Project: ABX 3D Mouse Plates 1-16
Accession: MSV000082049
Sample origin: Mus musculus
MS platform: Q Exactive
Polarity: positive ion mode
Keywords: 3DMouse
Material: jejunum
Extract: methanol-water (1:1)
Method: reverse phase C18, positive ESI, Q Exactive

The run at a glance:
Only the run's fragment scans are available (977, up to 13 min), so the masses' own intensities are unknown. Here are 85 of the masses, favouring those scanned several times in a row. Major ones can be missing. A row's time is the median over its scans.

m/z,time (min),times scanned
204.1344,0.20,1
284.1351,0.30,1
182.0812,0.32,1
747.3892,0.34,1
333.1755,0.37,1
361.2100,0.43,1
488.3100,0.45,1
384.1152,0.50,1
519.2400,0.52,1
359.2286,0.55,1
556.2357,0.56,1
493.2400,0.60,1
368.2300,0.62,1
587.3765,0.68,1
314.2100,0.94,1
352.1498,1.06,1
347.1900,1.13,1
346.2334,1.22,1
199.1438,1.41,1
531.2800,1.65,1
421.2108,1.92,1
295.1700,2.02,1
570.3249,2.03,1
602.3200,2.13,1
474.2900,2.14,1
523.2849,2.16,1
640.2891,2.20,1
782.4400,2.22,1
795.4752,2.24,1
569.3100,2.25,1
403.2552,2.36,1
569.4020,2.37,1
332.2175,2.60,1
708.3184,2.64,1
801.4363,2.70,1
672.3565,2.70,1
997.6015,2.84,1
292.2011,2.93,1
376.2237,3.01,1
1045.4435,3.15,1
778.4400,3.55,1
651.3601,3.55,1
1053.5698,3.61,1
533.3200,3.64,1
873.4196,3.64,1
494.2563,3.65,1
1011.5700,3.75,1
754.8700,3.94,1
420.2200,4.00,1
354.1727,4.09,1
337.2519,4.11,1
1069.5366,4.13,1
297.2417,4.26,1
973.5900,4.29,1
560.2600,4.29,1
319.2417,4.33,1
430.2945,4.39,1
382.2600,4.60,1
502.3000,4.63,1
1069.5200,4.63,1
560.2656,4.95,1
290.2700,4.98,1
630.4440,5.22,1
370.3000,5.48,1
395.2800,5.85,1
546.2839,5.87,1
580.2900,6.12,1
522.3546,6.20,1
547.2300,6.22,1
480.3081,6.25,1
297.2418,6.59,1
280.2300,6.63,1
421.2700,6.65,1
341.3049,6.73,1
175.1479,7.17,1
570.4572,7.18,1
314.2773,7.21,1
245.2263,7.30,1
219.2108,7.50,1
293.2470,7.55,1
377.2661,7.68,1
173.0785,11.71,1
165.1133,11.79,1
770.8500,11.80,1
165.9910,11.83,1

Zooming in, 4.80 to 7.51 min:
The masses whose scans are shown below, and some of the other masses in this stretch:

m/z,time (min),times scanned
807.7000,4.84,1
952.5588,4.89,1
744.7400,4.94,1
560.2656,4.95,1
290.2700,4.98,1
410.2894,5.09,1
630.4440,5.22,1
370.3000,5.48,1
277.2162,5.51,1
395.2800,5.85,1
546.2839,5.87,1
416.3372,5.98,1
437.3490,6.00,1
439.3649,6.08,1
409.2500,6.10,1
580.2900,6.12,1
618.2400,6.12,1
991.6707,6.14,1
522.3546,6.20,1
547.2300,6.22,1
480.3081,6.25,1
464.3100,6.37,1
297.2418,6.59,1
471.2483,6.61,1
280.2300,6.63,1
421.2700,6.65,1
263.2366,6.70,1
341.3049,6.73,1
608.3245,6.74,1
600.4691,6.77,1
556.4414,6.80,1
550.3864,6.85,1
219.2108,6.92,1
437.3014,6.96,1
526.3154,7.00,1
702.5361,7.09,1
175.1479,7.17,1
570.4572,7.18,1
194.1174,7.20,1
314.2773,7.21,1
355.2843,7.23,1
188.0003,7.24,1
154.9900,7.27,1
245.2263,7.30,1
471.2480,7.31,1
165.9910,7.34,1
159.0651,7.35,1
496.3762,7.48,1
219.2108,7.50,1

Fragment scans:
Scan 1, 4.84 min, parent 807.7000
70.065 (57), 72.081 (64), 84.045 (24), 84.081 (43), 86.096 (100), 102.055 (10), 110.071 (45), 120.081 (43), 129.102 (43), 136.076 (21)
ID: Small ions: 136.076 C8H10NO+, 120.081 C8H10N+, 110.071 C5H8N3+, 102.055 C4H8NO2+, 86.096 C5H12N+, 84.081 C5H10N+, 84.045 C4H6NO+, 72.081 C4H10N+, 70.065 C4H8N+. Possible markers: 136.076 (tyrosine immonium), 120.081 (phenylalanine immonium), 110.071 (histidine immonium).

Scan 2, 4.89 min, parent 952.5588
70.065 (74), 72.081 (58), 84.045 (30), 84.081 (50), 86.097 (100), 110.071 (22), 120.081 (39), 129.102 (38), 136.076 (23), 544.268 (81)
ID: Small ions: 136.076 C8H10NO+, 120.081 C8H10N+, 110.071 C5H8N3+, 86.097 C5H12N+, 84.081 C5H10N+, 84.045 C4H6NO+, 72.081 C4H10N+, 70.065 C4H8N+. Possible markers: 136.076 (tyrosine immonium), 120.081 (phenylalanine immonium), 110.071 (histidine immonium).

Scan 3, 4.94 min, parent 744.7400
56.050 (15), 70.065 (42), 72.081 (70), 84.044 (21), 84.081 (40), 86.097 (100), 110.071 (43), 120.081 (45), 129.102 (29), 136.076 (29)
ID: Formula candidates: C53H94N+, score 0.30. Small ions: 136.076 C8H10NO+, 120.081 C8H10N+, 110.071 C5H8N3+, 86.097 C5H12N+, 84.081 C5H10N+, 84.044 C4H6NO+, 72.081 C4H10N+, 70.065 C4H8N+, 56.050 C3H6N+. Possible markers: 136.076 (tyrosine immonium), 120.081 (phenylalanine immonium), 110.071 (histidine immonium).

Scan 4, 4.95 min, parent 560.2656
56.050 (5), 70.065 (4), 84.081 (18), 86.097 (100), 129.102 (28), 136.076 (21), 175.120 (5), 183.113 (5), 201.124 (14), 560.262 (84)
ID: Formula candidates: C21H42N3O14+, score 0.09. Small ions: 136.076 C8H10NO+, 86.097 C5H12N+, 84.081 C5H10N+. Possible markers: 136.076 (tyrosine immonium), 86.097 (leucine or isoleucine immonium), 84.081 (lysine or pipecolate immonium).

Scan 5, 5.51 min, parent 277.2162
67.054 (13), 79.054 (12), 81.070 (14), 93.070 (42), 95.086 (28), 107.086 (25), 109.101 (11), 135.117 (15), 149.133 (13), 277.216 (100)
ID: A weak lead: FA 18:3;O, C18H30O3, [M+H-H2O]+. Confidence 0.70.
Peak assignments:
m/z 67.054 C5H7+
m/z 79.054 C6H7+
m/z 81.070 C6H9+
m/z 93.070 C7H9+
m/z 95.086 C7H11+
m/z 107.086 C8H11+
m/z 109.101 C8H13+
m/z 135.117 C10H15+
m/z 149.133 C11H17+
m/z 277.216 precursor

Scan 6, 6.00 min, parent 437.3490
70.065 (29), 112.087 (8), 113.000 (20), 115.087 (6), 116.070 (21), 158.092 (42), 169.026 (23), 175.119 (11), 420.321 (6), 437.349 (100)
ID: Probably FA 18:2 amide of arginine, C24H44N4O3, as [M+H]+. Confidence 0.74.
Peak assignments:
m/z 70.065 C4H8N+
m/z 112.087 C5H10N3+
m/z 115.087 C5H11N2O+
m/z 116.070 C5H10NO2+
m/z 158.092 C6H12N3O2+
m/z 175.119 C6H15N4O2+
m/z 420.321 C24H42N3O3+ (NH3 lost)
m/z 437.349 precursor

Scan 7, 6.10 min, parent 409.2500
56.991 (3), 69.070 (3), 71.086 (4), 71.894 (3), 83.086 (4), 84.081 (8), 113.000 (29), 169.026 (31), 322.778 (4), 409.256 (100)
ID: Small ions: 84.081 C5H10N+, 83.086 C6H11+, 71.086 C5H11+, 69.070 C5H9+. Possible markers: 84.081 (lysine or pipecolate immonium).

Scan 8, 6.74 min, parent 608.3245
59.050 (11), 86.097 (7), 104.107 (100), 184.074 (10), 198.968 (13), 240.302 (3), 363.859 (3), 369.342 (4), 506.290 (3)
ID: Small ions: 104.107 C5H14NO+, 86.097 C5H12N+, 59.050 C3H7O+. Possible markers: 104.107 (choline).

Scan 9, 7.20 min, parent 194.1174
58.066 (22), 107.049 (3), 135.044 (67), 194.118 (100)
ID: [M]+ of C11H16NO2; best candidate, uncertain: (4-carboxyphenyl)methyl-trimethylazanium, C[N+](C)(C)Cc1ccc(C(=O)O)cc1. Confidence 0.58.
Possible structures for C11H16NO2 [M]+ (probability):
(4-carboxyphenyl)methyl-trimethylazanium, C[N+](C)(C)Cc1ccc(C(=O)O)cc1, p=0.58
(3-carboxyphenyl)methyl-trimethylazanium, C[N+](C)(C)Cc1cccc(C(=O)O)c1, p=0.06
something else, p=0.36
Peak assignments:
m/z 58.066 C3H8N+
m/z 107.049 C7H7O+ (C4H9NO lost)
m/z 135.044 C8H7O2+ (C3H9N lost)
m/z 194.118 precursor

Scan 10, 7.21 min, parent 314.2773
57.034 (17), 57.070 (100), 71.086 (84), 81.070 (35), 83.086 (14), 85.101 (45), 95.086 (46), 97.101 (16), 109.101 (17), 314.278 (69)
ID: Best ion formula, uncertain: C19H37O3+. What was isolated is the M+1 isotope of that ion. Confidence 0.75.

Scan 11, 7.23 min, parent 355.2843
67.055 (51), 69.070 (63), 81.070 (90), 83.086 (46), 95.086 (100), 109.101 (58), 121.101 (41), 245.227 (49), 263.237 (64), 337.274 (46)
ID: Ion C21H39O4+, likely [M+H]+ of C21H38O4; structure open. Confidence 0.97.
Peak assignments:
m/z 67.055 C5H7+
m/z 69.070 C5H9+
m/z 81.070 C6H9+
m/z 83.086 C6H11+
m/z 95.086 C7H11+
m/z 109.101 C8H13+
m/z 121.101 C9H13+
m/z 245.227 C18H29+
m/z 263.237 C18H31O+ (C3H8O3 lost)
m/z 337.274 C21H37O3+ (H2O lost)

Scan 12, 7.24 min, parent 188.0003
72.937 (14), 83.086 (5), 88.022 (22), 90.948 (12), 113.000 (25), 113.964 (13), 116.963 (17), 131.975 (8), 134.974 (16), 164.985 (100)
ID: Likely inorganic or metal-containing ion. Confidence 0.80.

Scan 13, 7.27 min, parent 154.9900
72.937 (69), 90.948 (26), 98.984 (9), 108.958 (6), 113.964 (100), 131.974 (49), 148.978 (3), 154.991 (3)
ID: Likely inorganic or metal-containing ion. Confidence 0.80.

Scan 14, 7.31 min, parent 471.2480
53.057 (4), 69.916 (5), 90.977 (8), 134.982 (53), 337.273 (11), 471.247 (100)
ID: Ion C22H41NaO7P+, likely [M+Na]+ of C22H41O7P; structure open. A better scan would help confirm this. Confidence 0.90.
Possible structures for C22H41O7P [M+Na]+ (probability):
CCCCCC=CCC=CCCCCCCCC(=O)OCC(O)COP(=O)(O)OC, p=0.37
CCCCCC=CCC=CCCCCCCCC(=O)OC(CO)COP(=O)(O)OC (in silico), p=0.04
something else, p=0.59
Peak assignments:
m/z 134.982 CH5NaO4P+
m/z 337.273 C21H37O3+
m/z 471.247 precursor

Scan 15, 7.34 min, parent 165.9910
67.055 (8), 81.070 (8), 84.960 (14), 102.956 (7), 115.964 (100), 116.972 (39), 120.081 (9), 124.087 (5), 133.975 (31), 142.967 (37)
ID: Likely inorganic or metal-containing ion. Confidence 0.80.

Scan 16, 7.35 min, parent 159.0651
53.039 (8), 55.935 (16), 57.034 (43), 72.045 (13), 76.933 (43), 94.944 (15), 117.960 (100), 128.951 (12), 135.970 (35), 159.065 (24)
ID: Ion C7H11O4+, likely [M+H]+ of C7H10O4; structure open.

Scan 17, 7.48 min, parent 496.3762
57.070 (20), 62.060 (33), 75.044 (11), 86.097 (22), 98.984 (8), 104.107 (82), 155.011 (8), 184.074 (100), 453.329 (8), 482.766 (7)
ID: A weak lead: LPC O-17:0, C25H54NO6P, [M+H]+. Confidence 0.58.
Peak assignments:
m/z 57.070 C4H9+
m/z 62.060 C2H8NO+
m/z 75.044 C3H7O2+
m/z 86.097 C5H12N+
m/z 98.984 H4O4P+
m/z 104.107 C5H14NO+
m/z 155.011 C3H8O5P+
m/z 184.074 C5H15NO4P+

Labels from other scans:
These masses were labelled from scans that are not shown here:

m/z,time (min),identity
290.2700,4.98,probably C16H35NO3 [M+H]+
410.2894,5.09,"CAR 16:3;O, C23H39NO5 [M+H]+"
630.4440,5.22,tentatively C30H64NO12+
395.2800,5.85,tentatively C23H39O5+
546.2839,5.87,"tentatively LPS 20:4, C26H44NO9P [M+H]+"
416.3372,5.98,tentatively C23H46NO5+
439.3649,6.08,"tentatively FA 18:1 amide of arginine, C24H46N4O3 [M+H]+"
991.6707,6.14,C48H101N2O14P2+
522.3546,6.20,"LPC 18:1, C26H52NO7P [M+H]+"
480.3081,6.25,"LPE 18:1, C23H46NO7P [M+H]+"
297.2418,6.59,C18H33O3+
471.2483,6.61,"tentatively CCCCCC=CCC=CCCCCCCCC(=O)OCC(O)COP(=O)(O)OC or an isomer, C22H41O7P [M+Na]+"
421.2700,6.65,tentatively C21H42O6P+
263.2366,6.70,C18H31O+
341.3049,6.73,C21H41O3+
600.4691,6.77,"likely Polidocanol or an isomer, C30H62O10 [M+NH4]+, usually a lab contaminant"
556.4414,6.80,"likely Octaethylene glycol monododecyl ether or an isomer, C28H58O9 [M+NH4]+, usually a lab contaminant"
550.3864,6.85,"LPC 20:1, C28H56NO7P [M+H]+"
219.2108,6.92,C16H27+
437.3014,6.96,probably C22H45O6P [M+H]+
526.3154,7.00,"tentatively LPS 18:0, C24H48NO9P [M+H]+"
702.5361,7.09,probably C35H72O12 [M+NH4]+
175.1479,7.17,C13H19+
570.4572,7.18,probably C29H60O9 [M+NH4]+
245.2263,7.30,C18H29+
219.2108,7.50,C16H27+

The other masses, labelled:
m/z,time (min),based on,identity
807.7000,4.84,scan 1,unassigned
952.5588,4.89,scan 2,unassigned
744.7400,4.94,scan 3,unassigned
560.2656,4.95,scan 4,unassigned
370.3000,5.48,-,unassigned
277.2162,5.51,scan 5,"tentatively FA 18:3;O, C18H30O3 [M+H-H2O]+"
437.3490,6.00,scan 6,"likely FA 18:2 amide of arginine, C24H44N4O3 [M+H]+"
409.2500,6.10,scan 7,unassigned
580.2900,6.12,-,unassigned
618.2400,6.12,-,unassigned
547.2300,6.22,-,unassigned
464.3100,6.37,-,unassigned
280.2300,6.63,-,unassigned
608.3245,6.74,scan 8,unassigned
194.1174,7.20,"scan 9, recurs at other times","tentatively (4-carboxyphenyl)methyl-trimethylazanium, C11H16NO2 [M]+, usually a lab contaminant (perhaps background, or a peak's tail)"
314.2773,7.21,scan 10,perhaps an isotope peak of C19H37O3+
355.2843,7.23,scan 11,probably C21H38O4 [M+H]+
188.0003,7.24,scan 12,probably an inorganic or metal-containing ion
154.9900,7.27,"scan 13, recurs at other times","probably an inorganic or metal-containing ion (perhaps background, or a peak's tail)"
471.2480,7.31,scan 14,probably C22H41O7P [M+Na]+
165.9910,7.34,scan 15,probably an inorganic or metal-containing ion
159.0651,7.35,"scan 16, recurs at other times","probably C7H10O4 [M+H]+ (perhaps background, or a peak's tail)"
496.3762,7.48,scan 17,"tentatively LPC O-17:0, C25H54NO6P [M+H]+"